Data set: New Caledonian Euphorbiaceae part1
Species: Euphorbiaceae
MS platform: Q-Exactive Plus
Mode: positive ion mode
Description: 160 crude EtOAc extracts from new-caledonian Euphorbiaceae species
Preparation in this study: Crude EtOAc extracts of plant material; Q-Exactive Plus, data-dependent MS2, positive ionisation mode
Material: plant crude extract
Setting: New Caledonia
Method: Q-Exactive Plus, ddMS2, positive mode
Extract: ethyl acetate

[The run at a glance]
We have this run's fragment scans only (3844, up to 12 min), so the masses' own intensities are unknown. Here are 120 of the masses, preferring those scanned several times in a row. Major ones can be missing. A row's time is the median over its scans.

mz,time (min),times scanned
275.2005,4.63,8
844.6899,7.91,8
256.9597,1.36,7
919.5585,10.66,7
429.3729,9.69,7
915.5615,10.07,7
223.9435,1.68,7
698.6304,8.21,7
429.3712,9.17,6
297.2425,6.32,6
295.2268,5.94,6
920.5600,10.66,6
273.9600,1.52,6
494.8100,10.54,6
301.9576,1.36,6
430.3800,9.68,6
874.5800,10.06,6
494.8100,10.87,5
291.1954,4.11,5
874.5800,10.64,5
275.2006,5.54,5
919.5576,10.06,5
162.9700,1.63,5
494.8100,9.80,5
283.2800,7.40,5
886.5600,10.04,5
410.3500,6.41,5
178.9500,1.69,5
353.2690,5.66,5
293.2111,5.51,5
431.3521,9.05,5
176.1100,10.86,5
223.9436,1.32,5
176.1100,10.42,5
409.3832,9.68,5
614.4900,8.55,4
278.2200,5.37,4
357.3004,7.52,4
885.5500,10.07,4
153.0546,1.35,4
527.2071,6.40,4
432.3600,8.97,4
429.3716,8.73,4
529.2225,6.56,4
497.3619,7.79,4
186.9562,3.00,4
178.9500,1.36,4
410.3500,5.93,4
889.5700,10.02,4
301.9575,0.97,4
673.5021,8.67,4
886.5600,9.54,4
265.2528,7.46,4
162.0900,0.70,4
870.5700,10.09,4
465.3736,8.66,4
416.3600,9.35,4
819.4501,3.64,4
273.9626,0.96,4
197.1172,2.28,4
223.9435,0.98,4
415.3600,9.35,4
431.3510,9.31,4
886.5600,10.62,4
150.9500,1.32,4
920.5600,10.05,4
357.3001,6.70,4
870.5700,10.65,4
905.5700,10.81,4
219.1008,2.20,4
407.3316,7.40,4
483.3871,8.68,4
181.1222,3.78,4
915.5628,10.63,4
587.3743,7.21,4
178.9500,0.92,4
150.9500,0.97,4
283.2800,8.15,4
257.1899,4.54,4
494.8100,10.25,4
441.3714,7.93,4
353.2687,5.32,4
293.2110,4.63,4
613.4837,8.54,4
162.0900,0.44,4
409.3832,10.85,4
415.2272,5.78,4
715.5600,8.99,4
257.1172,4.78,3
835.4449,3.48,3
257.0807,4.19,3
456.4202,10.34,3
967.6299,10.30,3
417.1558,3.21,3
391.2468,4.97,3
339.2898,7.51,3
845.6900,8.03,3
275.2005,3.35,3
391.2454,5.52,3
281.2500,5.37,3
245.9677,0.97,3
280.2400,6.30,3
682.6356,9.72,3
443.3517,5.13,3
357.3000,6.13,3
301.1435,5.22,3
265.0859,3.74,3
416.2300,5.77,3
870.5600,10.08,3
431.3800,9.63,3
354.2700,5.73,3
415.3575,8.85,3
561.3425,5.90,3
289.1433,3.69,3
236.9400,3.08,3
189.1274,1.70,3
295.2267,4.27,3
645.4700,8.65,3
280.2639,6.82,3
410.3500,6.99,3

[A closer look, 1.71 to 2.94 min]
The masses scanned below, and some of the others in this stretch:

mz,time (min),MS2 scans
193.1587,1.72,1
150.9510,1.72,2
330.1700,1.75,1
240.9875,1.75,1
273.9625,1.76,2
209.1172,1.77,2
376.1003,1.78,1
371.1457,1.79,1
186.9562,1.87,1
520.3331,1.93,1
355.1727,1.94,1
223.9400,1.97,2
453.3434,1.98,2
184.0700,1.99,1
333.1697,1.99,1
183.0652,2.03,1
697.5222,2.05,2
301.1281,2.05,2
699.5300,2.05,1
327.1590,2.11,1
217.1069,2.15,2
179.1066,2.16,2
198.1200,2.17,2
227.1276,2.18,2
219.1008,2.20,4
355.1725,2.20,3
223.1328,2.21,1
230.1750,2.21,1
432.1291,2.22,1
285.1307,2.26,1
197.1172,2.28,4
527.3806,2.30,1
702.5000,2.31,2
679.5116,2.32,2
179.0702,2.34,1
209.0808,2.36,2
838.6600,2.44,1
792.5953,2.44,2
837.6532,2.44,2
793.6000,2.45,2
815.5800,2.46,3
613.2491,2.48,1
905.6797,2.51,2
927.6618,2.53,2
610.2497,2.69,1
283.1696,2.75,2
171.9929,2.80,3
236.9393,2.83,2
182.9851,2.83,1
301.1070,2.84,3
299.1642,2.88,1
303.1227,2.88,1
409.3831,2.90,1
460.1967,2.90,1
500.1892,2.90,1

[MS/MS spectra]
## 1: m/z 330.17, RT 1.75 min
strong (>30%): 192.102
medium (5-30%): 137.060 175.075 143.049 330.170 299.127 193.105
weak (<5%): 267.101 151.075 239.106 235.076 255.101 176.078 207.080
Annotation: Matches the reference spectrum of Reticuline. Formula C19H23NO4, ion [M+H]+, structure COc1ccc(CC2c3cc(O)c(OC)cc3CCN2C)cc1O.
Assigned peaks: m/z 137.060 C8H9O2+; m/z 143.049 C10H7O+; m/z 151.075 C9H11O2+; m/z 175.075 C11H11O2+; m/z 192.102 C11H14NO2+; m/z 235.076 C16H11O2+; m/z 239.106 C16H15O2+; m/z 255.101 C16H15O3+; m/z 330.170 C19H24NO4+ precursor

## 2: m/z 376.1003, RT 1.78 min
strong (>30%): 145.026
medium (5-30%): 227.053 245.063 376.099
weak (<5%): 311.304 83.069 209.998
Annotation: Not annotated.

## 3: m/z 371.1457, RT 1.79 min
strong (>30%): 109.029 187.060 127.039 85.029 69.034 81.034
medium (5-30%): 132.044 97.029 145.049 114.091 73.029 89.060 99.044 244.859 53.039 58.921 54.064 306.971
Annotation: Fragments with one fitting formula: 127.039 C6H7O3+, 114.091 C6H12NO+, 109.029 C6H5O2+, 99.044 C5H7O2+, 97.029 C5H5O2+, 89.060 C4H9O2+, 85.029 C4H5O2+, 81.034 C5H5O+, 73.029 C3H5O2+, 69.034 C4H5O+, 53.039 C4H5+.

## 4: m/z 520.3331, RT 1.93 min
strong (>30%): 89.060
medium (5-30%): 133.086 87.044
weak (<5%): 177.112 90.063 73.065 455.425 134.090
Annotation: Putatively undecaethylene glycol (C22H46O12, [M+NH4]+): OCCOCCOCCOCCOCCOCCOCCOCCOCCOCCOCCO.
Assigned peaks: m/z 73.065 C4H9O+; m/z 87.044 C4H7O2+; m/z 89.060 C4H9O2+; m/z 177.112 C8H17O4+

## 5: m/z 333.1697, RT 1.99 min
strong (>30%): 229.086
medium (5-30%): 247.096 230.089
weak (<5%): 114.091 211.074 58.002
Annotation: Unassigned.

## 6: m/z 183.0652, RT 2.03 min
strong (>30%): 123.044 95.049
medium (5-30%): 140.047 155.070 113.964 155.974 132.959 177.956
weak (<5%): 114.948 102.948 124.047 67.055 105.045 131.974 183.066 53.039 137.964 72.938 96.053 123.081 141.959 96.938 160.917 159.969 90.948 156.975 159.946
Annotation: [M+H]+ of Syringaldehyde (C9H10O4); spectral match. COc1cc(C=O)cc(OC)c1O.
Assigned peaks: m/z 53.039 C4H5+; m/z 67.055 C5H7+; m/z 95.049 C6H7O+; m/z 123.044 C7H7O2+; m/z 140.047 C7H8O3+•; m/z 155.070 C8H11O3+; m/z 183.066 C9H11O4+ precursor

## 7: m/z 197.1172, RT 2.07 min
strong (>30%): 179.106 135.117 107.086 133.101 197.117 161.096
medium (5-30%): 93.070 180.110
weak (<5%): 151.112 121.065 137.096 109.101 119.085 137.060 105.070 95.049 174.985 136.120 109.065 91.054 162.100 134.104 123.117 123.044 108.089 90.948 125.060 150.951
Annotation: Neutral formula C11H16O3 ([M+H]+); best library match Loliolide, SMILES CC1(C)CC(O)CC2(C)OC(=O)C=C12.
Assigned peaks: m/z 91.054 C7H7+; m/z 93.070 C7H9+; m/z 95.049 C6H7O+; m/z 105.070 C8H9+; m/z 107.086 C8H11+; m/z 109.065 C7H9O+; m/z 109.101 C8H13+; m/z 119.085 C9H11+; m/z 121.065 C8H9O+; m/z 123.044 C7H7O2+; m/z 123.117 C9H15+; m/z 137.060 C8H9O2+; m/z 137.096 C9H13O+; m/z 151.112 C10H15O+; m/z 161.096 C11H13O+; m/z 179.106 C11H15O2+; m/z 197.117 C11H17O3+ precursor

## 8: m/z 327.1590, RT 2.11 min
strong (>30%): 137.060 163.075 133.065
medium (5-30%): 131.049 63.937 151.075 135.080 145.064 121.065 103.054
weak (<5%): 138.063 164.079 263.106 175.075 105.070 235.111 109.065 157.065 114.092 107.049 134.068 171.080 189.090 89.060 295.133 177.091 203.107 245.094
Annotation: C20H26O6, seen as [M+H-2H2O]+. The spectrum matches Secoisolariciresinol, COc1cc(CC(CO)C(CO)Cc2ccc(O)c(OC)c2)ccc1O (MSI level 2).
Assigned peaks: m/z 103.054 C8H7+; m/z 105.070 C8H9+; m/z 107.049 C7H7O+ hydroxybenzyl; m/z 109.065 C7H9O+; m/z 121.065 C8H9O+; m/z 131.049 C9H7O+; m/z 133.065 C9H9O+; m/z 135.080 C9H11O+; m/z 137.060 C8H9O2+; m/z 145.064 C10H9O+; m/z 151.075 C9H11O2+; m/z 157.065 C11H9O+; m/z 163.075 C10H11O2+; m/z 171.080 C12H11O+; m/z 175.075 C11H11O2+; m/z 177.091 C11H13O2+; m/z 189.090 C12H13O2+; m/z 203.107 C13H15O2+; m/z 235.111 C17H15O+; m/z 263.106 C18H15O2+; m/z 295.133 C19H19O3+

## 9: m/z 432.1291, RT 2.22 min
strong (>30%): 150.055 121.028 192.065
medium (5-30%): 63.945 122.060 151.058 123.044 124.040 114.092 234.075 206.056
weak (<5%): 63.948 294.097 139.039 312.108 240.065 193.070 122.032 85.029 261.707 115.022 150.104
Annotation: Fragments with one fitting formula: 124.040 C6H6NO2+, 123.044 C7H7O2+, 122.060 C7H8NO+, 114.092 C6H12NO+.

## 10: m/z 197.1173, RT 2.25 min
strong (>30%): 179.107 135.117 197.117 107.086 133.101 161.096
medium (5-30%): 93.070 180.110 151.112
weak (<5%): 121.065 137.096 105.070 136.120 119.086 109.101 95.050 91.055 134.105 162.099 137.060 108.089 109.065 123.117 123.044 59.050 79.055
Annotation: Level 2: Loliolide | C11H16O3 | [M+H]+ | C12=CC(=O)OC1(C)CC(O)CC2(C)C.
Assigned peaks: m/z 79.055 C6H7+; m/z 91.055 C7H7+; m/z 93.070 C7H9+; m/z 95.050 C6H7O+; m/z 105.070 C8H9+; m/z 107.086 C8H11+; m/z 109.065 C7H9O+; m/z 109.101 C8H13+; m/z 119.086 C9H11+; m/z 121.065 C8H9O+; m/z 123.044 C7H7O2+; m/z 123.117 C9H15+; m/z 137.060 C8H9O2+; m/z 137.096 C9H13O+; m/z 151.112 C10H15O+; m/z 161.096 C11H13O+; m/z 179.107 C11H15O2+; m/z 197.117 C11H17O3+ precursor

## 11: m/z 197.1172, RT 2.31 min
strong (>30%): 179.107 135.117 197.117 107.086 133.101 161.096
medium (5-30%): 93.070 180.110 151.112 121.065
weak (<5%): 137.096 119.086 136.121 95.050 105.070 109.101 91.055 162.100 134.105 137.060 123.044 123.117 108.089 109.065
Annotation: Neutral formula C11H16O3 ([M+H]+); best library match Loliolide, SMILES CC1(C)CC(O)CC2(C)OC(=O)C=C12.
Assigned peaks: m/z 91.055 C7H7+; m/z 93.070 C7H9+; m/z 95.050 C6H7O+; m/z 105.070 C8H9+; m/z 107.086 C8H11+; m/z 109.065 C7H9O+; m/z 109.101 C8H13+; m/z 119.086 C9H11+; m/z 121.065 C8H9O+; m/z 123.044 C7H7O2+; m/z 123.117 C9H15+; m/z 137.060 C8H9O2+; m/z 137.096 C9H13O+; m/z 151.112 C10H15O+; m/z 161.096 C11H13O+; m/z 179.107 C11H15O2+; m/z 197.117 C11H17O3+ precursor

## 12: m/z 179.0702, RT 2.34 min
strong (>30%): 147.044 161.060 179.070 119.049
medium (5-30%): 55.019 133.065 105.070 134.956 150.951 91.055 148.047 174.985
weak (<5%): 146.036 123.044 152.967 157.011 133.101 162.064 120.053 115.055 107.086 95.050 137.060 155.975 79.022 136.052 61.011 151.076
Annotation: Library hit: Coniferyl aldehyde; C10H10O3; [M+H]+; COc1cc(C=CC=O)ccc1O.
Assigned peaks: m/z 55.019 C3H3O+; m/z 91.055 C7H7+ benzyl/tropylium; m/z 95.050 C6H7O+; m/z 105.070 C8H9+; m/z 115.055 C9H7+; m/z 119.049 C8H7O+; m/z 123.044 C7H7O2+; m/z 133.065 C9H9O+; m/z 137.060 C8H9O2+; m/z 147.044 C9H7O2+ coumaroyl acylium; m/z 151.076 C9H11O2+; m/z 161.060 C10H9O2+; m/z 179.070 C10H11O3+ precursor

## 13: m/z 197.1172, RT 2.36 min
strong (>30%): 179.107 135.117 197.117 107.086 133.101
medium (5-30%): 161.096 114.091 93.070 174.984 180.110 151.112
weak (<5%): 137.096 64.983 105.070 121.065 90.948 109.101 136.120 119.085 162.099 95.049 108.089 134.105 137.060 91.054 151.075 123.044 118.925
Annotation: [M+H]+ of Loliolide (C11H16O3); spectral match. CC1(C)CC(O)CC2(C)OC(=O)C=C12.
Assigned peaks: m/z 91.054 C7H7+; m/z 93.070 C7H9+; m/z 95.049 C6H7O+; m/z 105.070 C8H9+; m/z 107.086 C8H11+; m/z 109.101 C8H13+; m/z 119.085 C9H11+; m/z 121.065 C8H9O+; m/z 123.044 C7H7O2+; m/z 137.060 C8H9O2+; m/z 137.096 C9H13O+; m/z 151.075 C9H11O2+; m/z 151.112 C10H15O+; m/z 161.096 C11H13O+; m/z 179.107 C11H15O2+; m/z 197.117 C11H17O3+ precursor

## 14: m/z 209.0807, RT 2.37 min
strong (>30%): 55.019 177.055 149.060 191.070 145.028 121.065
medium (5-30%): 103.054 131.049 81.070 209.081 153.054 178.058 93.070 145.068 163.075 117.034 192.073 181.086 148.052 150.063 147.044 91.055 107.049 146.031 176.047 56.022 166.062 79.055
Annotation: [M+H]+ of C11H12O4. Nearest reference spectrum Sinapaldehyde, COc1cc(C=CC=O)cc(OC)c1O; the fit is partial, so an isomer is as likely.
Assigned peaks: m/z 55.019 C3H3O+; m/z 91.055 C7H7+; m/z 93.070 C7H9+; m/z 103.054 C8H7+; m/z 107.049 C7H7O+; m/z 117.034 C8H5O+; m/z 121.065 C8H9O+; m/z 131.049 C9H7O+; m/z 145.028 C9H5O2+; m/z 147.044 C9H7O2+; m/z 149.060 C9H9O2+; m/z 153.054 C8H9O3+; m/z 177.055 C10H9O3+; m/z 191.070 C11H11O3+; m/z 209.081 C11H13O4+ precursor

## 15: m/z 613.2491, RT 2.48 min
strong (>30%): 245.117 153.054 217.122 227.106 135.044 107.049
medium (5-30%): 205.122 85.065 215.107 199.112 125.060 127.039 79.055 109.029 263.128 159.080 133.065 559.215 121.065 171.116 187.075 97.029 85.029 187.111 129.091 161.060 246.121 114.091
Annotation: Fragments with one fitting formula: 171.116 C13H15+, 153.054 C8H9O3+, 129.091 C7H13O2+, 127.039 C6H7O3+, 125.060 C7H9O2+, 121.065 C8H9O+, 114.091 C6H12NO+, 109.029 C6H5O2+, 107.049 C7H7O+, 97.029 C5H5O2+, 85.065 C5H9O+, 85.029 C4H5O2+, 79.055 C6H7+.

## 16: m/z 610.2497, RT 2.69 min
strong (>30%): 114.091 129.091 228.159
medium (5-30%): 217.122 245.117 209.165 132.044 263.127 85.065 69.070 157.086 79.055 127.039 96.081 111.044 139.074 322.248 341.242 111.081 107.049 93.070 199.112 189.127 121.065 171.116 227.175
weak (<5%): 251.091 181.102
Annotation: Fragments with one fitting formula: 129.091 C7H13O2+, 127.039 C6H7O3+, 121.065 C8H9O+, 114.091 C6H12NO+, 111.081 C7H11O+, 111.044 C6H7O2+, 107.049 C7H7O+, 96.081 C6H10N+, 93.070 C7H9+, 85.065 C5H9O+, 79.055 C6H7+, 69.070 C5H9+.

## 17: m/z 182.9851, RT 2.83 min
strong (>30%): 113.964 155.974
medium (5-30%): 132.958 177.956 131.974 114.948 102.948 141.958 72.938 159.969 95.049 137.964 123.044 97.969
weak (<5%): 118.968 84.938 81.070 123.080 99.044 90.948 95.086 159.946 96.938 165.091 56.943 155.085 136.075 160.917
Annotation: Likely inorganic or metal-containing ion. (p = 0.80)

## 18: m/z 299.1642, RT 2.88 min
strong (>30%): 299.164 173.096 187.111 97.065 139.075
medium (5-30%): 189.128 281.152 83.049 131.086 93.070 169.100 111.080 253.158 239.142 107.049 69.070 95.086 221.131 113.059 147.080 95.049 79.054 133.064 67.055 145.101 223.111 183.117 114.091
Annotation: Fragments with one fitting formula: 145.101 C11H13+, 131.086 C10H11+, 114.091 C6H12NO+, 111.080 C7H11O+, 107.049 C7H7O+, 97.065 C6H9O+, 95.086 C7H11+, 95.049 C6H7O+, 93.070 C7H9+, 83.049 C5H7O+, 79.054 C6H7+, 69.070 C5H9+, 67.055 C5H7+.

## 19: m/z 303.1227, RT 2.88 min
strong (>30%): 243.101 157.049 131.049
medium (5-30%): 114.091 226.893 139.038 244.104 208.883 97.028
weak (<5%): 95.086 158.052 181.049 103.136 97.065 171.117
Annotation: Fragments with one fitting formula: 114.091 C6H12NO+, 97.028 C5H5O2+.

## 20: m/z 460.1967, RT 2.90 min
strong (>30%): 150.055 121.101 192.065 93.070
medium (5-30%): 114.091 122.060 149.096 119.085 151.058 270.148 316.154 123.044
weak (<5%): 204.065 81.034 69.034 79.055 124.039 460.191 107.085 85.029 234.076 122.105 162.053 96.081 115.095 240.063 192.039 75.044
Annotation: Fragments with one fitting formula: 123.044 C7H7O2+, 122.060 C7H8NO+, 119.085 C9H11+, 114.091 C6H12NO+, 93.070 C7H9+.

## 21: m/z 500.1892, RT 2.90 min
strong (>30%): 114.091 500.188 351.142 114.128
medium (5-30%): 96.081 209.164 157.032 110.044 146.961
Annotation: Fragments with one fitting formula: 114.128 C7H16N+, 114.091 C6H12NO+, 96.081 C6H10N+.

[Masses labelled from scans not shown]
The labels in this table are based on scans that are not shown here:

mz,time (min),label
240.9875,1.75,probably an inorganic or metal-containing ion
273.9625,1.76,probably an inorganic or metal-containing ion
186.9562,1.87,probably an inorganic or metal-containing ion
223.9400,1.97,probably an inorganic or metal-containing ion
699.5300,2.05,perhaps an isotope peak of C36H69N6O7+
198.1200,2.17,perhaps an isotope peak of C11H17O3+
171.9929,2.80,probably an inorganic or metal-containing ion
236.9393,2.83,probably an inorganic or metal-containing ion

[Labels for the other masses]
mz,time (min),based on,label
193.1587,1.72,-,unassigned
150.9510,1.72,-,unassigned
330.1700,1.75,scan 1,"putatively Reticuline, C19H23NO4 [M+H]+"
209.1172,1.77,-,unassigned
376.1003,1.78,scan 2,unassigned
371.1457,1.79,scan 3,unassigned
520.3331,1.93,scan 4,"putatively undecaethylene glycol, C22H46O12 [M+NH4]+, usually a lab contaminant"
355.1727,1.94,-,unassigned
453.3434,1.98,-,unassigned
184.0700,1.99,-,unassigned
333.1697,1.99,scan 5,unassigned
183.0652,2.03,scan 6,"putatively Syringaldehyde, C9H10O4 [M+H]+"
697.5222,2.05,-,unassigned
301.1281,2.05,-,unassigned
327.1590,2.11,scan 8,"putatively Secoisolariciresinol, C20H26O6 [M+H-2H2O]+"
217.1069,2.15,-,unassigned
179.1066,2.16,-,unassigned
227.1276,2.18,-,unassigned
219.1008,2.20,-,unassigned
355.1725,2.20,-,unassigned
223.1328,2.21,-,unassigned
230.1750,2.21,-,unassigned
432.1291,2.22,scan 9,unassigned
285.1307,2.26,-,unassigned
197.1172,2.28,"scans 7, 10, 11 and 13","putatively Loliolide, C11H16O3 [M+H]+"
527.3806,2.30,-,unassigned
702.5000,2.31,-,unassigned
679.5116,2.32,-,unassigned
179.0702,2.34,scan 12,"putatively Coniferyl aldehyde, C10H10O3 [M+H]+"
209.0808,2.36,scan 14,"tentatively Sinapaldehyde or an isomer, C11H12O4 [M+H]+"
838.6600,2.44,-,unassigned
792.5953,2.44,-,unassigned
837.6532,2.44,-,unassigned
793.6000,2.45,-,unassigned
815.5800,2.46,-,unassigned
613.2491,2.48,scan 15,unassigned
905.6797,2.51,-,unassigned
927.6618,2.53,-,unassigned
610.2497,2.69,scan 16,unassigned
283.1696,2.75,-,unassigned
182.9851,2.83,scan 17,probably an inorganic or metal-containing ion
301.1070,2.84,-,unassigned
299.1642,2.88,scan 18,unassigned
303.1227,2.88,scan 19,unassigned
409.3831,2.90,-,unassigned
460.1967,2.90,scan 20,unassigned
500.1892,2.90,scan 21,unassigned